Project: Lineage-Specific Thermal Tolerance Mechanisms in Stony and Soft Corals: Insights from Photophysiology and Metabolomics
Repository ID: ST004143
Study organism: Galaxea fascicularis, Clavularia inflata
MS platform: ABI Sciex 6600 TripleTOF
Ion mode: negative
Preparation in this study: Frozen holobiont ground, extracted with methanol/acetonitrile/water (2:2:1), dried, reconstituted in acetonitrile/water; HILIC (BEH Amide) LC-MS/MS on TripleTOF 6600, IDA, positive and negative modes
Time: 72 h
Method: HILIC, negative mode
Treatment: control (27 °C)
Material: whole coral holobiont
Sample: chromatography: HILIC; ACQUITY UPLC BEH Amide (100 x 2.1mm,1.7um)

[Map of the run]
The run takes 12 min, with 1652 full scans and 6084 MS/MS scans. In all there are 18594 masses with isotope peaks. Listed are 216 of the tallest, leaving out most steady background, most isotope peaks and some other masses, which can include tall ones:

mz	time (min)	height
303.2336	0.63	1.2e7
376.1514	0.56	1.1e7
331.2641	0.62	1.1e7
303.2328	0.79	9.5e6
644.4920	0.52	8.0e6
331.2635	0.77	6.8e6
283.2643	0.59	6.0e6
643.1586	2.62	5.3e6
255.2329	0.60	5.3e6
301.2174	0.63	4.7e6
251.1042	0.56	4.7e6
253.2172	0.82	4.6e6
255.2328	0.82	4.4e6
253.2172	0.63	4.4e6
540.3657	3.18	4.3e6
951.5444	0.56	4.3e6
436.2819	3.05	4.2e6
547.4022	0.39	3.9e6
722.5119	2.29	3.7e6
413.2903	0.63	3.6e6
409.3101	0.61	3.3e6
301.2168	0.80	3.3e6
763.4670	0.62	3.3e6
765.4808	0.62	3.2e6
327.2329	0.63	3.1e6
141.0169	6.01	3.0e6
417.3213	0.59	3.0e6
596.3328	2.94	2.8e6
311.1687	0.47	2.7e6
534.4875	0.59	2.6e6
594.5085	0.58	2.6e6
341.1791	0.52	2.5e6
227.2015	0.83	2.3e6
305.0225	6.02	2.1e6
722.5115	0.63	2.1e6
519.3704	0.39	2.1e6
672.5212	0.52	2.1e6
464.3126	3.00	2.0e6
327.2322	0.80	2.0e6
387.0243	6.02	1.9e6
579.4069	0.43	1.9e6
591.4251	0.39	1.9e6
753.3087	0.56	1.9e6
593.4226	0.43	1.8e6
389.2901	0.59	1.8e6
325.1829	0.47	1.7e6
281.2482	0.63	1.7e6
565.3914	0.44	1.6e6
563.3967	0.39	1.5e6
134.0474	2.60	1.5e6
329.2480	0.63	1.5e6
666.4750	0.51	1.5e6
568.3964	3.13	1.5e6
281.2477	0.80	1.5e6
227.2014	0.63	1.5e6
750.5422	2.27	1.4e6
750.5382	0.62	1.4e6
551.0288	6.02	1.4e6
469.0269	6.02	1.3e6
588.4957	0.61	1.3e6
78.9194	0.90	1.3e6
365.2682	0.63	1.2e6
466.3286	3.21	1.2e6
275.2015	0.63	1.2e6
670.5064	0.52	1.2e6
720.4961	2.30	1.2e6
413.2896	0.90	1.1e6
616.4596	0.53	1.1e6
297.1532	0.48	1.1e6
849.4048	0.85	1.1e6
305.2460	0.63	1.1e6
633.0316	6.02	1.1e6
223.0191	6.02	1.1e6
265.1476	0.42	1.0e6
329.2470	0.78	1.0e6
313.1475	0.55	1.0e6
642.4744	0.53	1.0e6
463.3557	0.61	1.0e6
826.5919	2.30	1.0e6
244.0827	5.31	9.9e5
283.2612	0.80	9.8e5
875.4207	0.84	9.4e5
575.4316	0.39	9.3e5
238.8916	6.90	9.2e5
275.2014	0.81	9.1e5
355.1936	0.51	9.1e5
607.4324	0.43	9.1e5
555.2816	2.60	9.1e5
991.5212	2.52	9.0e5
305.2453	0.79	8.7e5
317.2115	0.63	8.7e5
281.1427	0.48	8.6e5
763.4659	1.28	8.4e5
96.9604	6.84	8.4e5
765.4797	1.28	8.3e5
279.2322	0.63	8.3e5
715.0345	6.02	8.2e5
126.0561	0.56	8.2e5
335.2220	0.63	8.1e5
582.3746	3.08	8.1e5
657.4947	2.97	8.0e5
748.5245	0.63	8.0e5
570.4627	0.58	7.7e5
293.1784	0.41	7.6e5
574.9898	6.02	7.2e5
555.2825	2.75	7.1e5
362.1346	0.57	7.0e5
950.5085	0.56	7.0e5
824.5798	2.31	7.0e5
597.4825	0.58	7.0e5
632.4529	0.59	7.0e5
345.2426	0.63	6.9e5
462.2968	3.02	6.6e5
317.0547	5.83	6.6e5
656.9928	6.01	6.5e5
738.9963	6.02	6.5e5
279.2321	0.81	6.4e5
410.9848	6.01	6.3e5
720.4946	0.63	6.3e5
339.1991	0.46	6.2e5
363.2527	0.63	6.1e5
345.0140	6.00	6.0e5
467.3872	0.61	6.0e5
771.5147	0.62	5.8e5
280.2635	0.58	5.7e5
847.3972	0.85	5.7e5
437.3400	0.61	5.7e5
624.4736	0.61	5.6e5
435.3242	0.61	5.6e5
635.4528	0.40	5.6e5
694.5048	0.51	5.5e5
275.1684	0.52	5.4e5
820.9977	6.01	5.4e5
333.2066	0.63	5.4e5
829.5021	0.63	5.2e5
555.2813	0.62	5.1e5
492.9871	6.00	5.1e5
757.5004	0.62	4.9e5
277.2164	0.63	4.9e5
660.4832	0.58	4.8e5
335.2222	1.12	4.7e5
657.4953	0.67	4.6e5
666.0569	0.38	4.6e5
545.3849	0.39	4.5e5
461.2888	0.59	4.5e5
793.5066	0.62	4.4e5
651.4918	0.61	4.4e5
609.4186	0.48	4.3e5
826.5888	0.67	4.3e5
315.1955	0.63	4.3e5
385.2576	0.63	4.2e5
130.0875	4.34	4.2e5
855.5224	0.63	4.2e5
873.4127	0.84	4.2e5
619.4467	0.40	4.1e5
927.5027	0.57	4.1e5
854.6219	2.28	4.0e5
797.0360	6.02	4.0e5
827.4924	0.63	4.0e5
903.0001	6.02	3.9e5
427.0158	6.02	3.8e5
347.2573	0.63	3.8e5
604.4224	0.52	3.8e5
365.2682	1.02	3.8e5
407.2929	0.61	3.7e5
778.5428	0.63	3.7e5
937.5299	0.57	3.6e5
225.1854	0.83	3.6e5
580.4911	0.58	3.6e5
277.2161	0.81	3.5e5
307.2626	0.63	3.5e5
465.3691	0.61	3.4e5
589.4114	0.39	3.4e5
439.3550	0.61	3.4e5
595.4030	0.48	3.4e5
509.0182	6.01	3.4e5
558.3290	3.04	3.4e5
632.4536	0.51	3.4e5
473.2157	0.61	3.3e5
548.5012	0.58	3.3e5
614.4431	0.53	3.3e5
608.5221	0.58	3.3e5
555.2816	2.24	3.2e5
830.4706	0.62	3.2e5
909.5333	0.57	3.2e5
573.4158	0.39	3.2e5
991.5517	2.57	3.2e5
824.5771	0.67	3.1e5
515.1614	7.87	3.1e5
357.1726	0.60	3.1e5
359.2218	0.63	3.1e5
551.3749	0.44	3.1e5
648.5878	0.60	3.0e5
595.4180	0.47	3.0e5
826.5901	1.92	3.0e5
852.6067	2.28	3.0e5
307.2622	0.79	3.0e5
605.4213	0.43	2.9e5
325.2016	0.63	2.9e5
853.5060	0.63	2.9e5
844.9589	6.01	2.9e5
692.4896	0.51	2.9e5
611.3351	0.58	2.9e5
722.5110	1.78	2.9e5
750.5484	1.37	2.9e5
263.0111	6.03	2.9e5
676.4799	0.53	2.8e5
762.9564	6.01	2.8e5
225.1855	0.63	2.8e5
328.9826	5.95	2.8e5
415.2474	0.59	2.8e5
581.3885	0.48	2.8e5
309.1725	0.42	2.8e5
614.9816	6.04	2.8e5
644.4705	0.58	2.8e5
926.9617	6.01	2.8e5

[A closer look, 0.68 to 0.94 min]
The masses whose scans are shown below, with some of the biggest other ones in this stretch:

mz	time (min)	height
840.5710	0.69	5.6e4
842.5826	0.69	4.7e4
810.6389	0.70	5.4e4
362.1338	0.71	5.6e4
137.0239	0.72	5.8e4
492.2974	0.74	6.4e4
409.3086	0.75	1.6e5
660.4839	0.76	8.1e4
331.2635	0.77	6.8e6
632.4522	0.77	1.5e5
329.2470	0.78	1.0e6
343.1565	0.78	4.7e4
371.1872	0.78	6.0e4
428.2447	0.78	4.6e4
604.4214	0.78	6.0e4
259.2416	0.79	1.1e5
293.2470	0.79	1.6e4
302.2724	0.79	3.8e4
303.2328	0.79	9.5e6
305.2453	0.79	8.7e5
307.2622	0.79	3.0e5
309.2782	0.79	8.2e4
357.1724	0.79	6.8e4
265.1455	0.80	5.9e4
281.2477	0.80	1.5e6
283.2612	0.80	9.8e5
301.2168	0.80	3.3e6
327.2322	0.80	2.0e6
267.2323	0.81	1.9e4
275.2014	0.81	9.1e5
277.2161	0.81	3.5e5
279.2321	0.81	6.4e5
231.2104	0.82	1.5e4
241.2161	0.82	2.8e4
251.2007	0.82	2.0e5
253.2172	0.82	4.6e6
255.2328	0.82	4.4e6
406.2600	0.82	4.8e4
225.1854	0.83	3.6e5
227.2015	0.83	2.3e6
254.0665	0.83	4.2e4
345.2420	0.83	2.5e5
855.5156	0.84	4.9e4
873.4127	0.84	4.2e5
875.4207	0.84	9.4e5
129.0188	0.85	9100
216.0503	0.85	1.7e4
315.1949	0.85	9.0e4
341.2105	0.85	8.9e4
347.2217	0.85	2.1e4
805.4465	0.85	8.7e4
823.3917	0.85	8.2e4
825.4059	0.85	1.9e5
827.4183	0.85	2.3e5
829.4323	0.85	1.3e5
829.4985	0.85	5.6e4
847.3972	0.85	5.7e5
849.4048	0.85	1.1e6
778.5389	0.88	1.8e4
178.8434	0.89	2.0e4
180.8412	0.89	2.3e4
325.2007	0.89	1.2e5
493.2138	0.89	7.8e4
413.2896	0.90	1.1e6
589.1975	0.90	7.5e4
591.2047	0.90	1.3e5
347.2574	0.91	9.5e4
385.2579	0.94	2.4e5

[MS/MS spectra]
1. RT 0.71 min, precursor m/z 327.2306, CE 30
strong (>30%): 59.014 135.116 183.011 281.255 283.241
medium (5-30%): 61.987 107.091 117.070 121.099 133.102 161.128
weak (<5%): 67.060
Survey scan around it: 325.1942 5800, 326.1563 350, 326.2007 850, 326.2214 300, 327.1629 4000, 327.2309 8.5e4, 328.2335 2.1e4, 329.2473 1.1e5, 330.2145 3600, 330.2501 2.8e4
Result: Composition C22H31O2-; not identified further.
Fragment ions: 283.241 C21H31- loss of CO2 | 133.102 C10H13- | 117.070 C9H9- | 59.014 C2H3O2-

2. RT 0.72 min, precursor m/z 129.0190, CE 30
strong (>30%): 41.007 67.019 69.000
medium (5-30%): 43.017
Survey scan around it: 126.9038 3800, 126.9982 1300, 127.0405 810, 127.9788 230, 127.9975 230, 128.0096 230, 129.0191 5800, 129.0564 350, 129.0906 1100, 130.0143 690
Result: Composition C5H5O4-; not identified further. Much of the strong signal is not assigned to this ion.

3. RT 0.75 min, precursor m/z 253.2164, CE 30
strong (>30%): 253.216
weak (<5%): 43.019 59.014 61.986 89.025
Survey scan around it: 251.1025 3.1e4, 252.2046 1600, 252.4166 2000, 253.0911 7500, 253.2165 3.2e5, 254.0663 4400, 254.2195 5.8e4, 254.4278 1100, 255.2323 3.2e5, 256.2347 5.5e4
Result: Composition C16H29O2-; not identified further.
Fragment ions: 253.216 C16H29O2- (precursor) | 59.014 C2H3O2- | 43.019 C2H3O-

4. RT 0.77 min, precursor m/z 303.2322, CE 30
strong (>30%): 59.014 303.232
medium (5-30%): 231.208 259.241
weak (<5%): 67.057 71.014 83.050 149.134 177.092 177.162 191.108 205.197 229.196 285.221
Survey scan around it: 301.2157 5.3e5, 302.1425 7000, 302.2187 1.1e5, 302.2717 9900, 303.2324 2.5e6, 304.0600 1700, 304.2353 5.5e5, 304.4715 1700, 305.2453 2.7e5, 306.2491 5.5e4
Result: Composition C20H31O2-; not identified further. Likely class: Fatty Acyls. May be an in-source fragment.
Fragment ions: 285.221 C20H29O- loss of H2O | 205.197 C15H25- loss of C5H6O2 | 177.092 C11H13O2- | 83.050 C5H7O- | 59.014 C2H3O2-

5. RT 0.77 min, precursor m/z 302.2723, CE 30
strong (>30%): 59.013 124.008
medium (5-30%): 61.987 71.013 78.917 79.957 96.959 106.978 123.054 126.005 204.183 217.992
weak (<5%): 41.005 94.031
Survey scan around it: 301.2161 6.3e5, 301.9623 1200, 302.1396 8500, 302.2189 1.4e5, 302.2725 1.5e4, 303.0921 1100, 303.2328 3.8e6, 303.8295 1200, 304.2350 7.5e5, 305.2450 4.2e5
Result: Small ions: 71.013 C3H3O2-, 59.013 C2H3O2-. No confident formula. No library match. The spectrum may be mixed.

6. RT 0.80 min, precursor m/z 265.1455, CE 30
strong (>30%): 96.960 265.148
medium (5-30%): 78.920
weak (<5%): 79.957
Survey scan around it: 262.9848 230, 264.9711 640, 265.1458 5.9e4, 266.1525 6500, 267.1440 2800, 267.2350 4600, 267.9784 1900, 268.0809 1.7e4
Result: [M-H]- of C12H26O4S; probably Dodecyl sulfate, CCCCCCCCCCCCOS(=O)(=O)O or a near isomer. A better scan would help confirm this.
Fragment ions: 265.148 C12H25O4S- (precursor) | 96.960 HO4S-

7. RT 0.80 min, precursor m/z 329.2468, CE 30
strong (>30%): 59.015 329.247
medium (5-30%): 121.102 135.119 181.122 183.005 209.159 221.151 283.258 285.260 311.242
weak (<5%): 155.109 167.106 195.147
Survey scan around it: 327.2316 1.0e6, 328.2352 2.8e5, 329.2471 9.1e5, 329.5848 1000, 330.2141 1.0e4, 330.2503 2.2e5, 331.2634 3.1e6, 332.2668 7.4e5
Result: Composition C22H33O2-; not identified further.
Fragment ions: 329.247 C22H33O2- (precursor) | 285.260 C21H33- loss of CO2 | 181.122 C11H17O2- | 135.119 C10H15- | 121.102 C9H13- | 59.015 C2H3O2-

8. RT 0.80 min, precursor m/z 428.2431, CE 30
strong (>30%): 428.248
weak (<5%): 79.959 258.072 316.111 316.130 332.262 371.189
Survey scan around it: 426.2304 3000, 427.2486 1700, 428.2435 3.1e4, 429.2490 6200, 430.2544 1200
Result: Composition C20H39NNaO5S-; not identified further. This ion alone may not settle the call.

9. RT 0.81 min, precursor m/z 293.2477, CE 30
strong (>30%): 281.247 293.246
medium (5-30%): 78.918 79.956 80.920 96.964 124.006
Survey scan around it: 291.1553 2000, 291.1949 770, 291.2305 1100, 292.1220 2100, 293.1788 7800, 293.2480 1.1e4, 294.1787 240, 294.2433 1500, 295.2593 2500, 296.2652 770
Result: Tentatively the lipid FA 18:2 methyl ester (C19H34O2, [M-H]-).

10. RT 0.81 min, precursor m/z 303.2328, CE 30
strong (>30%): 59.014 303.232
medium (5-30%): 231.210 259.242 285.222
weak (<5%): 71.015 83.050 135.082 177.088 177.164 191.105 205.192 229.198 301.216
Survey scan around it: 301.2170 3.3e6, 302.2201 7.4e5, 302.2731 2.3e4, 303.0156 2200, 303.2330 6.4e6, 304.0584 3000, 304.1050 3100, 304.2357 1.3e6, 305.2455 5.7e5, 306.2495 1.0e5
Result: Likely formula C20H32O2 ([M-H]-, ion C20H31O2-).
Fragment ions: 303.232 C20H31O2- (precursor) | 285.222 C20H29O- loss of H2O | 259.242 C19H31- loss of CO2 | 231.210 C17H27- loss of C3H4O2 | 177.164 C13H21- | 135.082 C9H11O- | 83.050 C5H7O- | 71.015 C3H3O2- | 59.014 C2H3O2-

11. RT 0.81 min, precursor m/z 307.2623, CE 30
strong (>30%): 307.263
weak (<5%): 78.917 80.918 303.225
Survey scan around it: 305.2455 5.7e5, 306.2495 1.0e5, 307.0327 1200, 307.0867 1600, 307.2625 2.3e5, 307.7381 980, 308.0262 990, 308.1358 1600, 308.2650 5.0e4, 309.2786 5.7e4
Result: Best ion formula, uncertain: C20H35O2-.

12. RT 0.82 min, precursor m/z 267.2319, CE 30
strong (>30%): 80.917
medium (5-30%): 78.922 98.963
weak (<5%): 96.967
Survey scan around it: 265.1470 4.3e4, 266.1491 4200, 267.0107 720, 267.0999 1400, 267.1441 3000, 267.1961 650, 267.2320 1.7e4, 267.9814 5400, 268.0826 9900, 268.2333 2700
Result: Best ion formula, uncertain: C17H31O2-. Much of the strong signal is not assigned to this ion.

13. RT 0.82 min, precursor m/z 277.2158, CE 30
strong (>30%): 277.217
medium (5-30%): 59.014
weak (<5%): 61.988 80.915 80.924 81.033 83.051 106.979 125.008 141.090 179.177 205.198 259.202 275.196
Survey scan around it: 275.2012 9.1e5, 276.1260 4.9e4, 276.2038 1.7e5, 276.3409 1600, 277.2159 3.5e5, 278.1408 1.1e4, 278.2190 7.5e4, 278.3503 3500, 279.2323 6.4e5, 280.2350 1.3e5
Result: Composition C18H29O2-; not identified further.

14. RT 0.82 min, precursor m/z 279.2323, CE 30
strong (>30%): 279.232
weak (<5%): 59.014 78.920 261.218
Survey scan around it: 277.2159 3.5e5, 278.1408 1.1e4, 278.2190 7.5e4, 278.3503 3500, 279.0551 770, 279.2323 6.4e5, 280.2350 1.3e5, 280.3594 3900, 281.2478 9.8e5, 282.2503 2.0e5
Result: Best ion formula, uncertain: C18H31O2-.

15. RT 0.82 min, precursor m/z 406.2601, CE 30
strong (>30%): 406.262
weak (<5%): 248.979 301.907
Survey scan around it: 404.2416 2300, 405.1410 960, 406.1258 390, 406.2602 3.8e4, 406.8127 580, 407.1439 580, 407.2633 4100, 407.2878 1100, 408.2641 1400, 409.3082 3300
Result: Composition C20H40NO5S-; not identified further. A better scan would help confirm this.

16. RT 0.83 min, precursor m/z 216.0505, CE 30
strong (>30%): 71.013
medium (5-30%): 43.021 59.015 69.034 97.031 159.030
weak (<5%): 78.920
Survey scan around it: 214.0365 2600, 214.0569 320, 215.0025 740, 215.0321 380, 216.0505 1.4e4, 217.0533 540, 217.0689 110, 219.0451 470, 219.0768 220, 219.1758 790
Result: Ion C8H10NO6-; neutral C8H11NO6, RDBE 4; structure open.
Fragment ions: 159.030 C6H7O5- loss of C2H3NO | 97.031 C5H5O2- | 71.013 C3H3O2- | 69.034 C4H5O- | 59.015 C2H3O2-

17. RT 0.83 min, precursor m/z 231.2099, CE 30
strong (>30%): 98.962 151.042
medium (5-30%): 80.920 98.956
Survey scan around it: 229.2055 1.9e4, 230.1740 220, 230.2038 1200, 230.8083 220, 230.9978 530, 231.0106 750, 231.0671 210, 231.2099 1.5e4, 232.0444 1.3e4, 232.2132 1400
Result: Best ion formula, uncertain: C17H27-. This ion alone may not settle the call. Much of the strong signal is not assigned to this ion.

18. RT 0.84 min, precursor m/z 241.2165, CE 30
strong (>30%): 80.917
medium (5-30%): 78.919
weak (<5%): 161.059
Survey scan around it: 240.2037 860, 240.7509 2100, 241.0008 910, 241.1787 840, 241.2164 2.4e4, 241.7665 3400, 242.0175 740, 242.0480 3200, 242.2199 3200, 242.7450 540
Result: Composition C15H29O2-; not identified further. Much of the strong signal is not assigned to this ion.

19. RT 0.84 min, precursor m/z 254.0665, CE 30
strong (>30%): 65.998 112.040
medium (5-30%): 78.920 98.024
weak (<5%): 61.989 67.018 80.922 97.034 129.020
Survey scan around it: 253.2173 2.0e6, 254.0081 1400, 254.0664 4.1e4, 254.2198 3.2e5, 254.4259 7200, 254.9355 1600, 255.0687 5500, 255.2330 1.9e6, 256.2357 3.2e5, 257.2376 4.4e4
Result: Best ion formula, uncertain: C11H12NO6-. A better scan would help confirm this. The spectrum may be mixed.
Fragment ions: 112.040 C5H6NO2- | 98.024 C4H4NO2- | 65.998 C3NO-

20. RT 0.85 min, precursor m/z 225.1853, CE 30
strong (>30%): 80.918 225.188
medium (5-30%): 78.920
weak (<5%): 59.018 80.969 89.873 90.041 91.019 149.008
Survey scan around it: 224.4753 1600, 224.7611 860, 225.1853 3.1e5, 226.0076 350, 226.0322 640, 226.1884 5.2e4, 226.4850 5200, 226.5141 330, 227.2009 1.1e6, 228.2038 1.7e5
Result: Best ion formula, uncertain: C14H25O2-. A better scan would help confirm this. Much of the strong signal is not assigned to this ion.

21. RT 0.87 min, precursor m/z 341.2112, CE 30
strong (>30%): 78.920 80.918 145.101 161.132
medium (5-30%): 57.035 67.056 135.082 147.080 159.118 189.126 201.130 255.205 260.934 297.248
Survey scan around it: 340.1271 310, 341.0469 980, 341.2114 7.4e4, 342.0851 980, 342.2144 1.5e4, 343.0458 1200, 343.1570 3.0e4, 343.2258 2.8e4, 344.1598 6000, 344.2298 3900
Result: Composition C22H29O3-; not identified further.
Fragment ions: 161.132 C12H17- | 159.118 C12H15- | 145.101 C11H13- | 135.082 C9H11O- | 67.056 C5H7- | 57.035 C3H5O-

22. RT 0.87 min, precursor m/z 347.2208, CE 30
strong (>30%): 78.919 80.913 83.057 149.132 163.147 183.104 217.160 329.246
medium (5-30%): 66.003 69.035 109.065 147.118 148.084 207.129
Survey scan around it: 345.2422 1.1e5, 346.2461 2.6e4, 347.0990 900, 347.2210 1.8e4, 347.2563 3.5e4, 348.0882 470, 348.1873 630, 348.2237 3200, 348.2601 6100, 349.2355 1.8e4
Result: Best ion formula, uncertain: C21H31O4-. The spectrum may be mixed.

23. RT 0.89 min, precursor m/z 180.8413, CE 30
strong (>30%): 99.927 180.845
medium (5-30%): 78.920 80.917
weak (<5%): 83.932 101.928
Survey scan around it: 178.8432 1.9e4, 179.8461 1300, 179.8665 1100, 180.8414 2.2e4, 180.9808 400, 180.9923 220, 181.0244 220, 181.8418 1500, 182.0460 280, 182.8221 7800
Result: Likely inorganic or metal-containing ion.

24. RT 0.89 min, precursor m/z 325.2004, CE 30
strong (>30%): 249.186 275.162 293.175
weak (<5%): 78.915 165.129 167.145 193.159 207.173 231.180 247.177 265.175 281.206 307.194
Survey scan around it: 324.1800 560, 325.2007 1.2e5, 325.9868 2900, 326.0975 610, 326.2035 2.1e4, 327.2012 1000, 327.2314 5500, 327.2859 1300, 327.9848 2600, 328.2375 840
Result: Likely formula C18H30O5 ([M-H]-, ion C18H29O5-).
Fragment ions: 293.175 C17H25O4- loss of CH4O | 249.186 C16H25O2- loss of C2H4O3
Structure candidates for C18H30O5 [M-H]-, most likely first: 11-(2-methoxy-3,4-dimethyl-5-oxofuran-2-yl)undecanoic acid, COC1(CCCCCCCCCCC(=O)O)OC(=O)C(C)=C1C (0.19) | COC(=O)CCCCCCCCCCC1(O)OC(=O)C(C)=C1C (0.05) | CCC=C(C)C=CCCCC1(OC)CC(C)C(CC(=O)O)OO1 (0.03) | other (0.73)

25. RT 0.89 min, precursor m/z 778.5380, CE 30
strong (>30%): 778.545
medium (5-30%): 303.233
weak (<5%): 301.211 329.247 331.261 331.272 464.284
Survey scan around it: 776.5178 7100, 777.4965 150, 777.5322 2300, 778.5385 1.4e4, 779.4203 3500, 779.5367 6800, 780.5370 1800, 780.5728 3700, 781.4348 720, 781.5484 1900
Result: Likely formula C44H78NO8P ([M-H]-, ion C44H77NO8P-).
Fragment ions: 778.545 C44H77NO8P- (precursor) | 329.247 C22H33O2- | 303.233 C20H31O2-

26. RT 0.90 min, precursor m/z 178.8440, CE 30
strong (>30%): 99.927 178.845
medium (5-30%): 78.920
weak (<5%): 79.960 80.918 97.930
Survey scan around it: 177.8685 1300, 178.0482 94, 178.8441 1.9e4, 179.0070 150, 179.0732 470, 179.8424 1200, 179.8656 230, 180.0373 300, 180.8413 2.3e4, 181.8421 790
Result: Likely inorganic or metal-containing ion.

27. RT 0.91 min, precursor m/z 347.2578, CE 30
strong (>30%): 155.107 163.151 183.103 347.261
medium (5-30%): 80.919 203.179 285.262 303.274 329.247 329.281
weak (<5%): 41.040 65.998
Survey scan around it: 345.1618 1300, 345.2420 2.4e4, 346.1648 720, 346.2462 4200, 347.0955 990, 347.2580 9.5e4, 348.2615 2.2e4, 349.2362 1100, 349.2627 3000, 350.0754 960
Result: Best ion formula, uncertain: C22H35O3-. A better scan would help confirm this.
Fragment ions: 347.261 C22H35O3- (precursor) | 329.247 C22H33O2- loss of H2O | 203.179 C15H23- | 183.103 C10H15O3- | 155.107 C9H15O2-

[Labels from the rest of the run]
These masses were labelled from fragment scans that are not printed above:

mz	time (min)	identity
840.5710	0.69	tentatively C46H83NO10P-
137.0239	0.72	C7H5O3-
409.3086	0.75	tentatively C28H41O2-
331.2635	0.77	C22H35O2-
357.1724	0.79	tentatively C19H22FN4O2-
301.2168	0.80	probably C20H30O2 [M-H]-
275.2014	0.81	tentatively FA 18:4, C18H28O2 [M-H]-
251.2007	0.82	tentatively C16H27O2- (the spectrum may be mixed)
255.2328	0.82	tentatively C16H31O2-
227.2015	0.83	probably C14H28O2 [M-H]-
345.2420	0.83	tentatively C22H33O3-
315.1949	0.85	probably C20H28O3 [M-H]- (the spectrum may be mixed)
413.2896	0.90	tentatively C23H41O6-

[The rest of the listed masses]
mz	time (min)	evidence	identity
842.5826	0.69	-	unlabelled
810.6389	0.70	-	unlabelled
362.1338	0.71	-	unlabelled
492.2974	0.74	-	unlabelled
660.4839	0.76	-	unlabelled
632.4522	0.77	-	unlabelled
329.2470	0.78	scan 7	C22H33O2-
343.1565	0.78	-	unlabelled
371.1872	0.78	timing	probably an in-source fragment of the molecule that gives 428.2447 (C20H39NNaO5S-)
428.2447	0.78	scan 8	probably C20H39NNaO5S-
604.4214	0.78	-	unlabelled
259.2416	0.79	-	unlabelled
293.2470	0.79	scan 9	tentatively FA 18:2 methyl ester, C19H34O2 [M-H]-
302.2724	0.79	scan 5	unlabelled
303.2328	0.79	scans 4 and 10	probably C20H32O2 [M-H]-
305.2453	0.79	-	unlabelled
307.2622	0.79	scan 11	tentatively C20H35O2-
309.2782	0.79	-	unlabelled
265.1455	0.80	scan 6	likely Dodecyl sulfate or an isomer, C12H26O4S [M-H]-, usually a lab contaminant
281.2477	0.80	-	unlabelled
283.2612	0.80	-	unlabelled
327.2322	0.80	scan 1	C22H31O2-
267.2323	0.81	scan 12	tentatively C17H31O2- (the spectrum may be mixed)
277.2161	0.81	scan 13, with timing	probably C18H29O2-, though it may just be [M-H+HCOONa]- of the molecule that gives 255.2328 (tentatively C15H30)
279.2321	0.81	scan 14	tentatively C18H31O2-
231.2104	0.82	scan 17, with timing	tentatively C17H27- (the spectrum may be mixed), though it may just be [M+Na-2H]- of the molecule that gives 255.2328 (tentatively C15H30)
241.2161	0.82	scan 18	probably C15H29O2- (the spectrum may be mixed)
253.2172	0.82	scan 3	C16H29O2-
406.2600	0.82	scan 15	probably C20H40NO5S-
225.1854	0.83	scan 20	tentatively C14H25O2- (the spectrum may be mixed)
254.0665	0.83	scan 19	tentatively C11H12NO6- (the spectrum may be mixed)
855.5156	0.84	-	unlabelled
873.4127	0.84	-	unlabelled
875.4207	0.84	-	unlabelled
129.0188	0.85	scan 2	probably C5H5O4- (the spectrum may be mixed)
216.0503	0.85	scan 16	C8H10NO6-
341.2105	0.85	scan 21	C22H29O3-
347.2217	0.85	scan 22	tentatively C21H31O4- (the spectrum may be mixed)
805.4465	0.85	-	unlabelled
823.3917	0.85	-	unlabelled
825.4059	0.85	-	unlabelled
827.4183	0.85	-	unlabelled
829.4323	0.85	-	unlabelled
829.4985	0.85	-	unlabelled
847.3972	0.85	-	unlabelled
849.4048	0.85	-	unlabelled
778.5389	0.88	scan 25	probably C44H78NO8P [M-H]-
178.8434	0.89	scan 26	probably an inorganic or metal-containing ion
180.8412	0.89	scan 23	probably an inorganic or metal-containing ion
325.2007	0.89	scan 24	probably C18H30O5 [M-H]-
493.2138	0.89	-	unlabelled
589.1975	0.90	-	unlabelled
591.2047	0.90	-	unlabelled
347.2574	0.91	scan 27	tentatively C22H35O3-
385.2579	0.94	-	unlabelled